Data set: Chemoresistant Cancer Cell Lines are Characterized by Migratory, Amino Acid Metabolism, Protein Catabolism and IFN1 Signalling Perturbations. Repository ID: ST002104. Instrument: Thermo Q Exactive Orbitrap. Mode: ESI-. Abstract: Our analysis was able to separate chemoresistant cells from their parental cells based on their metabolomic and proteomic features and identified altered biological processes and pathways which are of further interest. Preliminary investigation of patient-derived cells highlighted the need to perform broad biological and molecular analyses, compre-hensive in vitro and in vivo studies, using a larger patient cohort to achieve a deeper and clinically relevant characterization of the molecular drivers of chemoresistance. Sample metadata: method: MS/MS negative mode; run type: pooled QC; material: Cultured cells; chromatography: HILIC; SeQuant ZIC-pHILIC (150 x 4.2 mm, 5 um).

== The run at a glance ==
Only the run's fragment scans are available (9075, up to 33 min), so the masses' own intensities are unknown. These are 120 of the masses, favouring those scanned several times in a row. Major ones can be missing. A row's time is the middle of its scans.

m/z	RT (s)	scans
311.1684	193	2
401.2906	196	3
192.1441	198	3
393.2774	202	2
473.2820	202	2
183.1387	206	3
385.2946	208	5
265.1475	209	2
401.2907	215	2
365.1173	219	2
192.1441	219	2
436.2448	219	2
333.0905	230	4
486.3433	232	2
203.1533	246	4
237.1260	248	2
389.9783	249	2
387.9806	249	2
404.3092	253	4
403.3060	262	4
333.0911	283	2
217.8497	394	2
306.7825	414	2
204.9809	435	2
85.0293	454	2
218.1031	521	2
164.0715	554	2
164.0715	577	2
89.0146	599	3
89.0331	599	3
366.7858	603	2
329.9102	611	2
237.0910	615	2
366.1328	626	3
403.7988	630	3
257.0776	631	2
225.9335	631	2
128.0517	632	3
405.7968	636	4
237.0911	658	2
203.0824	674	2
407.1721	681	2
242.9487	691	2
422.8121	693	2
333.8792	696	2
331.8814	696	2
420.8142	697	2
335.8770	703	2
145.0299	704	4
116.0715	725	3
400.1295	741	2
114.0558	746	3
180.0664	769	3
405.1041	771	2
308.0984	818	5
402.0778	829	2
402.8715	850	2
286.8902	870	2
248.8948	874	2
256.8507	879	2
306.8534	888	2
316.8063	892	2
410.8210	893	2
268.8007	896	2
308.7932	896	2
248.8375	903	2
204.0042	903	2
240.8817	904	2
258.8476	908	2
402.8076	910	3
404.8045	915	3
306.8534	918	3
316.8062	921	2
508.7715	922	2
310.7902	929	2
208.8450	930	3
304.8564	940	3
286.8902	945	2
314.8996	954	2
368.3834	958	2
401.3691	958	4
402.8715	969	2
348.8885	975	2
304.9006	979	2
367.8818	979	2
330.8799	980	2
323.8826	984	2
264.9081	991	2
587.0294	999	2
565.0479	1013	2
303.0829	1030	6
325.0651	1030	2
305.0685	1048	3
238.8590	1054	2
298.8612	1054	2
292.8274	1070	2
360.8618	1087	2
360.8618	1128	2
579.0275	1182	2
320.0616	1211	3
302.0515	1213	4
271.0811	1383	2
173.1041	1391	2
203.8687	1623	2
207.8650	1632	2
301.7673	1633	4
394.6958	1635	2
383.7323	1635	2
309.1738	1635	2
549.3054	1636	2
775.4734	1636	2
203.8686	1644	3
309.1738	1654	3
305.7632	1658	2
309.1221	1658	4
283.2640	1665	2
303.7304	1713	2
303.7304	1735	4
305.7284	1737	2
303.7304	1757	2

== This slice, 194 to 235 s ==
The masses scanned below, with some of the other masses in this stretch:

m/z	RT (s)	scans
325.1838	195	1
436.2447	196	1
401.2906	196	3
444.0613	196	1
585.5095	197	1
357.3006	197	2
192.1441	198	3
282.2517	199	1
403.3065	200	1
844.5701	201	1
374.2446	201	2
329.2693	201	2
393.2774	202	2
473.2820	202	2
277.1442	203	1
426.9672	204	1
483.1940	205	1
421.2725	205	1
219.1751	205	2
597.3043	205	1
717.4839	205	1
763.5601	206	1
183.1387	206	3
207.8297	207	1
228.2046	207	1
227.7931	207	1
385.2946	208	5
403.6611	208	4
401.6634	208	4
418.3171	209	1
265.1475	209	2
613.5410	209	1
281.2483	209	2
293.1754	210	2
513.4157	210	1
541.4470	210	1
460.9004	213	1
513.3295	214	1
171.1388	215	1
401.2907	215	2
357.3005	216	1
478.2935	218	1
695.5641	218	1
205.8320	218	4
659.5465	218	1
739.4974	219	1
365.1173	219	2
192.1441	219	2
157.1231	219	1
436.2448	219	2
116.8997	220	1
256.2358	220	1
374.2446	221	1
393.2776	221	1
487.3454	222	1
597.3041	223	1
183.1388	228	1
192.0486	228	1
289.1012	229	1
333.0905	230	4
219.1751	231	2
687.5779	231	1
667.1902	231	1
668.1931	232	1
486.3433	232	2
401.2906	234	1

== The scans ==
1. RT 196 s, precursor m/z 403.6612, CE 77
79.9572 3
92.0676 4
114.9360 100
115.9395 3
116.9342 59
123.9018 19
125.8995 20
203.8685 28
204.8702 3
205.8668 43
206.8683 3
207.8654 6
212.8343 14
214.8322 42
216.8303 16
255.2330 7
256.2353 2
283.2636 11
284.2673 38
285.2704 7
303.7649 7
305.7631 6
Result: Likely inorganic or metal-containing ion.

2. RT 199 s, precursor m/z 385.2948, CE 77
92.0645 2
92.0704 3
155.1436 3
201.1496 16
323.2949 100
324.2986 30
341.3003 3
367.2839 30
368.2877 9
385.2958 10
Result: Ion C22H41O5-, likely [M-H]- of C22H42O5; structure open. Likely class: Fatty Acyls.
Assigned peaks:
- 201.1496 C11H21O3-
- 323.2949 C21H39O2- (loss of CH2O3)
- 367.2839 C22H39O4- (loss of H2O)
- 385.2958 C22H41O5- precursor
Candidates for C22H42O5 [M-H]-, with the chance of each:
- 10-(9-carboxy-2-methylnonoxy)-9-methyldecanoic acid, CC(CCCCCCCC(=O)O)COCC(C)CCCCCCCC(=O)O (0.05)
- O=C(O)CCCCCCCCCCC(O)CCCCCCCCCC(=O)O (in silico) (0.04)
- O=C(O)CCCCCCCCCCOCCCCCCCCCCC(=O)O (in silico) (0.04)
- not listed (0.87)

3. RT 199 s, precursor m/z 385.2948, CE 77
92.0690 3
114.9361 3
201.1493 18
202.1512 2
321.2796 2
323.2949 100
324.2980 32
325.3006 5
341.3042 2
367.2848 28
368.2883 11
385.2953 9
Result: Ion C22H41O5-, likely [M-H]- of C22H42O5; structure open. Likely class: Fatty Acyls.
Assigned peaks:
- 201.1493 C11H21O3-
- 323.2949 C21H39O2- (loss of CH2O3)
- 367.2848 C22H39O4- (loss of H2O)
- 385.2953 C22H41O5- precursor
Candidates for C22H42O5 [M-H]-, with the chance of each:
- 10-(9-carboxy-2-methylnonoxy)-9-methyldecanoic acid, CC(CCCCCCCC(=O)O)COCC(C)CCCCCCCC(=O)O (0.05)
- O=C(O)CCCCCCCCCCC(O)CCCCCCCCCC(=O)O (in silico) (0.04)
- O=C(O)CCCCCCCCCCOCCCCCCCCCCC(=O)O (in silico) (0.04)
- not listed (0.87)

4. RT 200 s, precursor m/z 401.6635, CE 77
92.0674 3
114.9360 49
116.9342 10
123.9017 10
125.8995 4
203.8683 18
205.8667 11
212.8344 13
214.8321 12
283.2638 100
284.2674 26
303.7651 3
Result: Likely inorganic or metal-containing ion.

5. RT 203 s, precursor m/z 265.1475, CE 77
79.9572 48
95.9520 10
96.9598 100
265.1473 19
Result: Tentatively Dodecyl sulfate, CCCCCCCCCCCCOS(=O)(=O)O or a related isomer (C12H26O4S, [M-H]-). Likely class: Organic sulfuric acids and derivatives.
Assigned peaks:
- 96.9598 HO4S-
- 265.1473 C12H25O4S- precursor

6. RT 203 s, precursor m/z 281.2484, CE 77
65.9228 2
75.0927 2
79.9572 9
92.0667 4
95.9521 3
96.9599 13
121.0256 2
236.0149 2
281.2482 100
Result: Ion formula C18H33O2-; adduct and structure open.

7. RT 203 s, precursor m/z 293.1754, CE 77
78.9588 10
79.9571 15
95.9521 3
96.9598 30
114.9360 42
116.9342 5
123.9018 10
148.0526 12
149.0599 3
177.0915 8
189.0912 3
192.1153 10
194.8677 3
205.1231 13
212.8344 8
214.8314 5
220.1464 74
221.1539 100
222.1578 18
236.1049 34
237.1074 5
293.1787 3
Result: [M-H]- of C17H26O4; probably CC(C)(C)C1=CC(O)(CCC(=O)O)C=C(C(C)(C)C)C1=O or a near isomer.
Assigned peaks:
- 148.0526 C9H8O2-•
- 177.0915 C11H13O2-
- 192.1153 C12H16O2-•
- 205.1231 C13H17O2- (loss of C4H8O2)
- 220.1464 C14H20O2-•
- 221.1539 C14H21O2- (loss of C3H4O2)
- 236.1049 C13H16O4-•
Candidates for C17H26O4 [M-H]-, with the chance of each:
- CC(C)(C)C1=CC(O)(CCC(=O)O)C=C(C(C)(C)C)C1=O (0.38)
- not listed (0.62)

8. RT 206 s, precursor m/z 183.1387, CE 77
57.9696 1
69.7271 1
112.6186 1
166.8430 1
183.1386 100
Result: Ion formula probably C11H19O2-. A better scan would help confirm this.

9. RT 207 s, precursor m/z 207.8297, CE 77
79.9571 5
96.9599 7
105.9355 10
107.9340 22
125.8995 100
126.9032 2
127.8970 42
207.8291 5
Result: Likely inorganic or metal-containing ion.

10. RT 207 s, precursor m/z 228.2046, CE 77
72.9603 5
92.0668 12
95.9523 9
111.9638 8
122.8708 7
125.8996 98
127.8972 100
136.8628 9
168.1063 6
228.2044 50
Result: Ion formula C14H27O2-; adduct and structure open. The selected precursor is its M+1 isotope peak.

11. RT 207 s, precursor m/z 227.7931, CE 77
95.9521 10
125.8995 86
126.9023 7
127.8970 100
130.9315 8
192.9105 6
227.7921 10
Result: Likely inorganic or metal-containing ion. The spectrum may be mixed.

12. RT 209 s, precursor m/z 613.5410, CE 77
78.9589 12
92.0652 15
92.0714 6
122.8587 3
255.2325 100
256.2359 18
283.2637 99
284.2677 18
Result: Ion formula C37H73O6-; adduct and structure open.
Assigned peaks:
- 255.2325 C16H31O2-
- 283.2637 C18H35O2-

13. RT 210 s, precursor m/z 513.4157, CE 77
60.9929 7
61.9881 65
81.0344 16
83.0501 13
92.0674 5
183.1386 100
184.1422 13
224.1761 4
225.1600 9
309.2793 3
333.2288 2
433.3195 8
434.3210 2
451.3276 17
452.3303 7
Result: No annotation.

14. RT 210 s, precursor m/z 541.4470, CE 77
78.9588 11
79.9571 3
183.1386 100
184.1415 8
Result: Ion formula probably C32H61O6-.
Assigned peaks:
- 183.1386 C11H19O2-

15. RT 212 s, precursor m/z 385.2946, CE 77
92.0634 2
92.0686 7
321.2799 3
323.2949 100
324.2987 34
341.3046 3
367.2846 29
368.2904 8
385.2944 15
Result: Ion C22H41O5-, likely [M-H]- of C22H42O5; structure open. Likely class: Fatty Acyls.
Assigned peaks:
- 323.2949 C21H39O2- (loss of CH2O3)
- 367.2846 C22H39O4- (loss of H2O)
- 385.2944 C22H41O5- precursor
Candidates for C22H42O5 [M-H]-, with the chance of each:
- 10-(9-carboxy-2-methylnonoxy)-9-methyldecanoic acid, CC(CCCCCCCC(=O)O)COCC(C)CCCCCCCC(=O)O (0.05)
- O=C(O)CCCCCCCCCCC(O)CCCCCCCCCC(=O)O (in silico) (0.04)
- O=C(O)CCCCCCCCCCOCCCCCCCCCCC(=O)O (in silico) (0.04)
- not listed (0.87)

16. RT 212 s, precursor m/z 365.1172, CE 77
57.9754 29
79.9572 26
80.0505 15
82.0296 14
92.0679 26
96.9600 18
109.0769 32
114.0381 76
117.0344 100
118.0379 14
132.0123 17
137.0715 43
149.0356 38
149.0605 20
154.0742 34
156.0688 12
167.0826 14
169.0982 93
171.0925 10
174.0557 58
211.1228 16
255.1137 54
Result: Tentative formulas, best first: C17H21N2O5S- 0.87. Top candidate: [M-H]- of C17H22N2O5S. Under C17H21N2O5S-: assigned ions: 255.1137 C15H15N2O2-, 211.1228 C14H15N2-, 174.0557 C10H8NO2-, 171.0925 C11H11N2-, 169.0982 C8H13N2O2-, 167.0826 C8H11N2O2-, 149.0605 C9H9O2-, 149.0356 C7H5N2O2-, 137.0715 C7H9N2O-, 132.0123 C4H6NO2S-, 117.0344 C8H5O-, 114.0381 C5H8NS-, 109.0769 C6H9N2-, 96.9600 HO4S-, 82.0296 C4H4NO-, 80.0505 C5H6N-, 57.9754 CNS-. The spectrum may be mixed.

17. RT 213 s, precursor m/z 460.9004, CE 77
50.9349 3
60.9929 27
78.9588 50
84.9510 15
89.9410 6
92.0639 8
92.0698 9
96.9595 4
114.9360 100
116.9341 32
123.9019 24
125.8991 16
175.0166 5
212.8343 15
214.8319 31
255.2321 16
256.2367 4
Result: Likely inorganic or metal-containing ion.

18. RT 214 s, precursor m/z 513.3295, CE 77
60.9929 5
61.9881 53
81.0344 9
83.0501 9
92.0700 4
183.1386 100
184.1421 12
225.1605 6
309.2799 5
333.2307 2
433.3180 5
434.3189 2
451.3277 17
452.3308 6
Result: Unassigned. The spectrum may be mixed.

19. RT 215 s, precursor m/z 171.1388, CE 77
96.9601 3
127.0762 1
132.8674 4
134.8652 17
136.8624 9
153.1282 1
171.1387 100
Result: Ion C10H19O2-, likely [M-H]- of C10H20O2; structure open.

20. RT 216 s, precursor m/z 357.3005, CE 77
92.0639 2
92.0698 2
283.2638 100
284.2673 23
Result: Ion formula C21H41O4-; adduct and structure open.
Assigned peaks:
- 283.2638 C18H35O2- (loss of C3H6O2)

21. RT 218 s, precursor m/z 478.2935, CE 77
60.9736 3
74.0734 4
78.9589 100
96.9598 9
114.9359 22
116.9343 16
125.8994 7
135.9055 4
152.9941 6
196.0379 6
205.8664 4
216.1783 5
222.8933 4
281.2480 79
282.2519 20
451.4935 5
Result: lysophosphatidylethanolamine; LPE 18:1; C23H46NO7P; [M-H]-. Double-bond position and branching are not determined.
Assigned peaks:
- 78.9589 O3P-
- 196.0379 C5H11NO5P-
- 281.2480 C18H33O2-

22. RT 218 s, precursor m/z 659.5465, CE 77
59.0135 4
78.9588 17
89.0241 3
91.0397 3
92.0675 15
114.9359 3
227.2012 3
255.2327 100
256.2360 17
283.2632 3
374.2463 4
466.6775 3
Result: Ion formula C38H75O8-; adduct and structure open.
Assigned peaks:
- 59.0135 C2H3O2-
- 255.2327 C16H31O2-

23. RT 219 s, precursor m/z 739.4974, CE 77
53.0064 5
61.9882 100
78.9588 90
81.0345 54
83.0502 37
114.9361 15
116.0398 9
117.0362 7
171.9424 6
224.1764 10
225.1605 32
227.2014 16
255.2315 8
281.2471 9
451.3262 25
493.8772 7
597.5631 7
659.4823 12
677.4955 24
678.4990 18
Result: No confident match or formula.

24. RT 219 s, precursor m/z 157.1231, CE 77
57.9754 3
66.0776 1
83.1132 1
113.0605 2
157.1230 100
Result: Ion formula probably C9H17O2-.

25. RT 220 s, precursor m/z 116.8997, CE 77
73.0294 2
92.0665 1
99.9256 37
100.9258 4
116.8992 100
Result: Likely inorganic or metal-containing ion.

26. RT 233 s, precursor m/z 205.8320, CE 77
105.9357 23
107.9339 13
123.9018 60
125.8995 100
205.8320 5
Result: Likely inorganic or metal-containing ion.

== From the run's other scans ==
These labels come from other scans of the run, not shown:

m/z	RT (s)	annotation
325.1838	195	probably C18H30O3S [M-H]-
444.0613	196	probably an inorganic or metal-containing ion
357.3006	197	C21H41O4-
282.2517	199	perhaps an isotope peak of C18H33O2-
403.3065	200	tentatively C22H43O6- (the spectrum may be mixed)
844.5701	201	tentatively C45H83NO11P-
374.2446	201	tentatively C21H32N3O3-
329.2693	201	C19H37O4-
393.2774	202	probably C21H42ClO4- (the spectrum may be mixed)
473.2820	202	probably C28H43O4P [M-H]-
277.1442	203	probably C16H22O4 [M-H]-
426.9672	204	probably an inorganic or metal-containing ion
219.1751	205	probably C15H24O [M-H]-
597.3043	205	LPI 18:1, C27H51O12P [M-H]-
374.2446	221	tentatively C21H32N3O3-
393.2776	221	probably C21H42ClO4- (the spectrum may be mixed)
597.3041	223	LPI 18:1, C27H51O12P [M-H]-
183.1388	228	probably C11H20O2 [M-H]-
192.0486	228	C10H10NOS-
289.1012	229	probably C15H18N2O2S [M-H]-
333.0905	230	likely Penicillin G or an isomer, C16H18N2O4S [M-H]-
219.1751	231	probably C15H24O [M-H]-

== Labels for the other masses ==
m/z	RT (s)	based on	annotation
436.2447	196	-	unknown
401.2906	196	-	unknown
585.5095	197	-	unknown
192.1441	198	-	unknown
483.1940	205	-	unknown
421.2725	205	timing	probably [M+Cl]- of the molecule that gives 385.2946 (C22H42O5)
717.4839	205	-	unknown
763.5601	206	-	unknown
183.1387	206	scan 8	tentatively C11H19O2-
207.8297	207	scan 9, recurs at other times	probably an inorganic or metal-containing ion (perhaps background, or a peak's tail)
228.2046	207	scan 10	perhaps an isotope peak of C14H27O2-
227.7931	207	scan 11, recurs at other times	probably an inorganic or metal-containing ion (perhaps background, or a peak's tail)
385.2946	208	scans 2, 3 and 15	probably C22H42O5 [M-H]-
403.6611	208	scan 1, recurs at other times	probably an inorganic or metal-containing ion (perhaps background, or a peak's tail)
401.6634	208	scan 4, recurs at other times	probably an inorganic or metal-containing ion (perhaps background, or a peak's tail)
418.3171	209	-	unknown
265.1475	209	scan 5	tentatively Dodecyl sulfate or an isomer, C12H26O4S [M-H]-, usually a lab contaminant
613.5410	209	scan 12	C37H73O6-
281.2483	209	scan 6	probably C18H33O2-
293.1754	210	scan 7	likely CC(C)(C)C1=CC(O)(CCC(=O)O)C=C(C(C)(C)C)C1=O or an isomer, C17H26O4 [M-H]-, usually a lab contaminant
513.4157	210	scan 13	unknown
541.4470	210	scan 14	tentatively C32H61O6-
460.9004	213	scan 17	probably an inorganic or metal-containing ion
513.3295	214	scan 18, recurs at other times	unknown (perhaps background, or a peak's tail)
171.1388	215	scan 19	probably C10H20O2 [M-H]-
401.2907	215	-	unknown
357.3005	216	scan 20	C21H41O4-
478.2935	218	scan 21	LPE 18:1, C23H46NO7P [M-H]-
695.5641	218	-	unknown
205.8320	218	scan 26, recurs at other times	probably an inorganic or metal-containing ion (perhaps background, or a peak's tail)
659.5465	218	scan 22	C38H75O8-
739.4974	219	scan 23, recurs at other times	unknown (perhaps background, or a peak's tail)
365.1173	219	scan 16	unknown
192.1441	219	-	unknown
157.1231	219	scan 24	tentatively C9H17O2-
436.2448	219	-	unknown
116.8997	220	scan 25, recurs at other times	probably an inorganic or metal-containing ion (perhaps background, or a peak's tail)
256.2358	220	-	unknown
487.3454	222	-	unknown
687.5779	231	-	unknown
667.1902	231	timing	probably [2M-H]- of the molecule that gives 333.0905 (likely Penicillin G or an isomer)
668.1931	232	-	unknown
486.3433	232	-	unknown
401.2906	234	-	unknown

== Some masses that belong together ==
- At 208 s, 2 masses probably come from one molecule, C22H42O5: 385.2946 [M-H]- and 421.2725 [M+Cl]-.
- At 230 s, 2 masses probably come from one molecule, likely Penicillin G or an isomer (C16H18N2O4S): 333.0905 [M-H]- and 667.1902 [2M-H]-.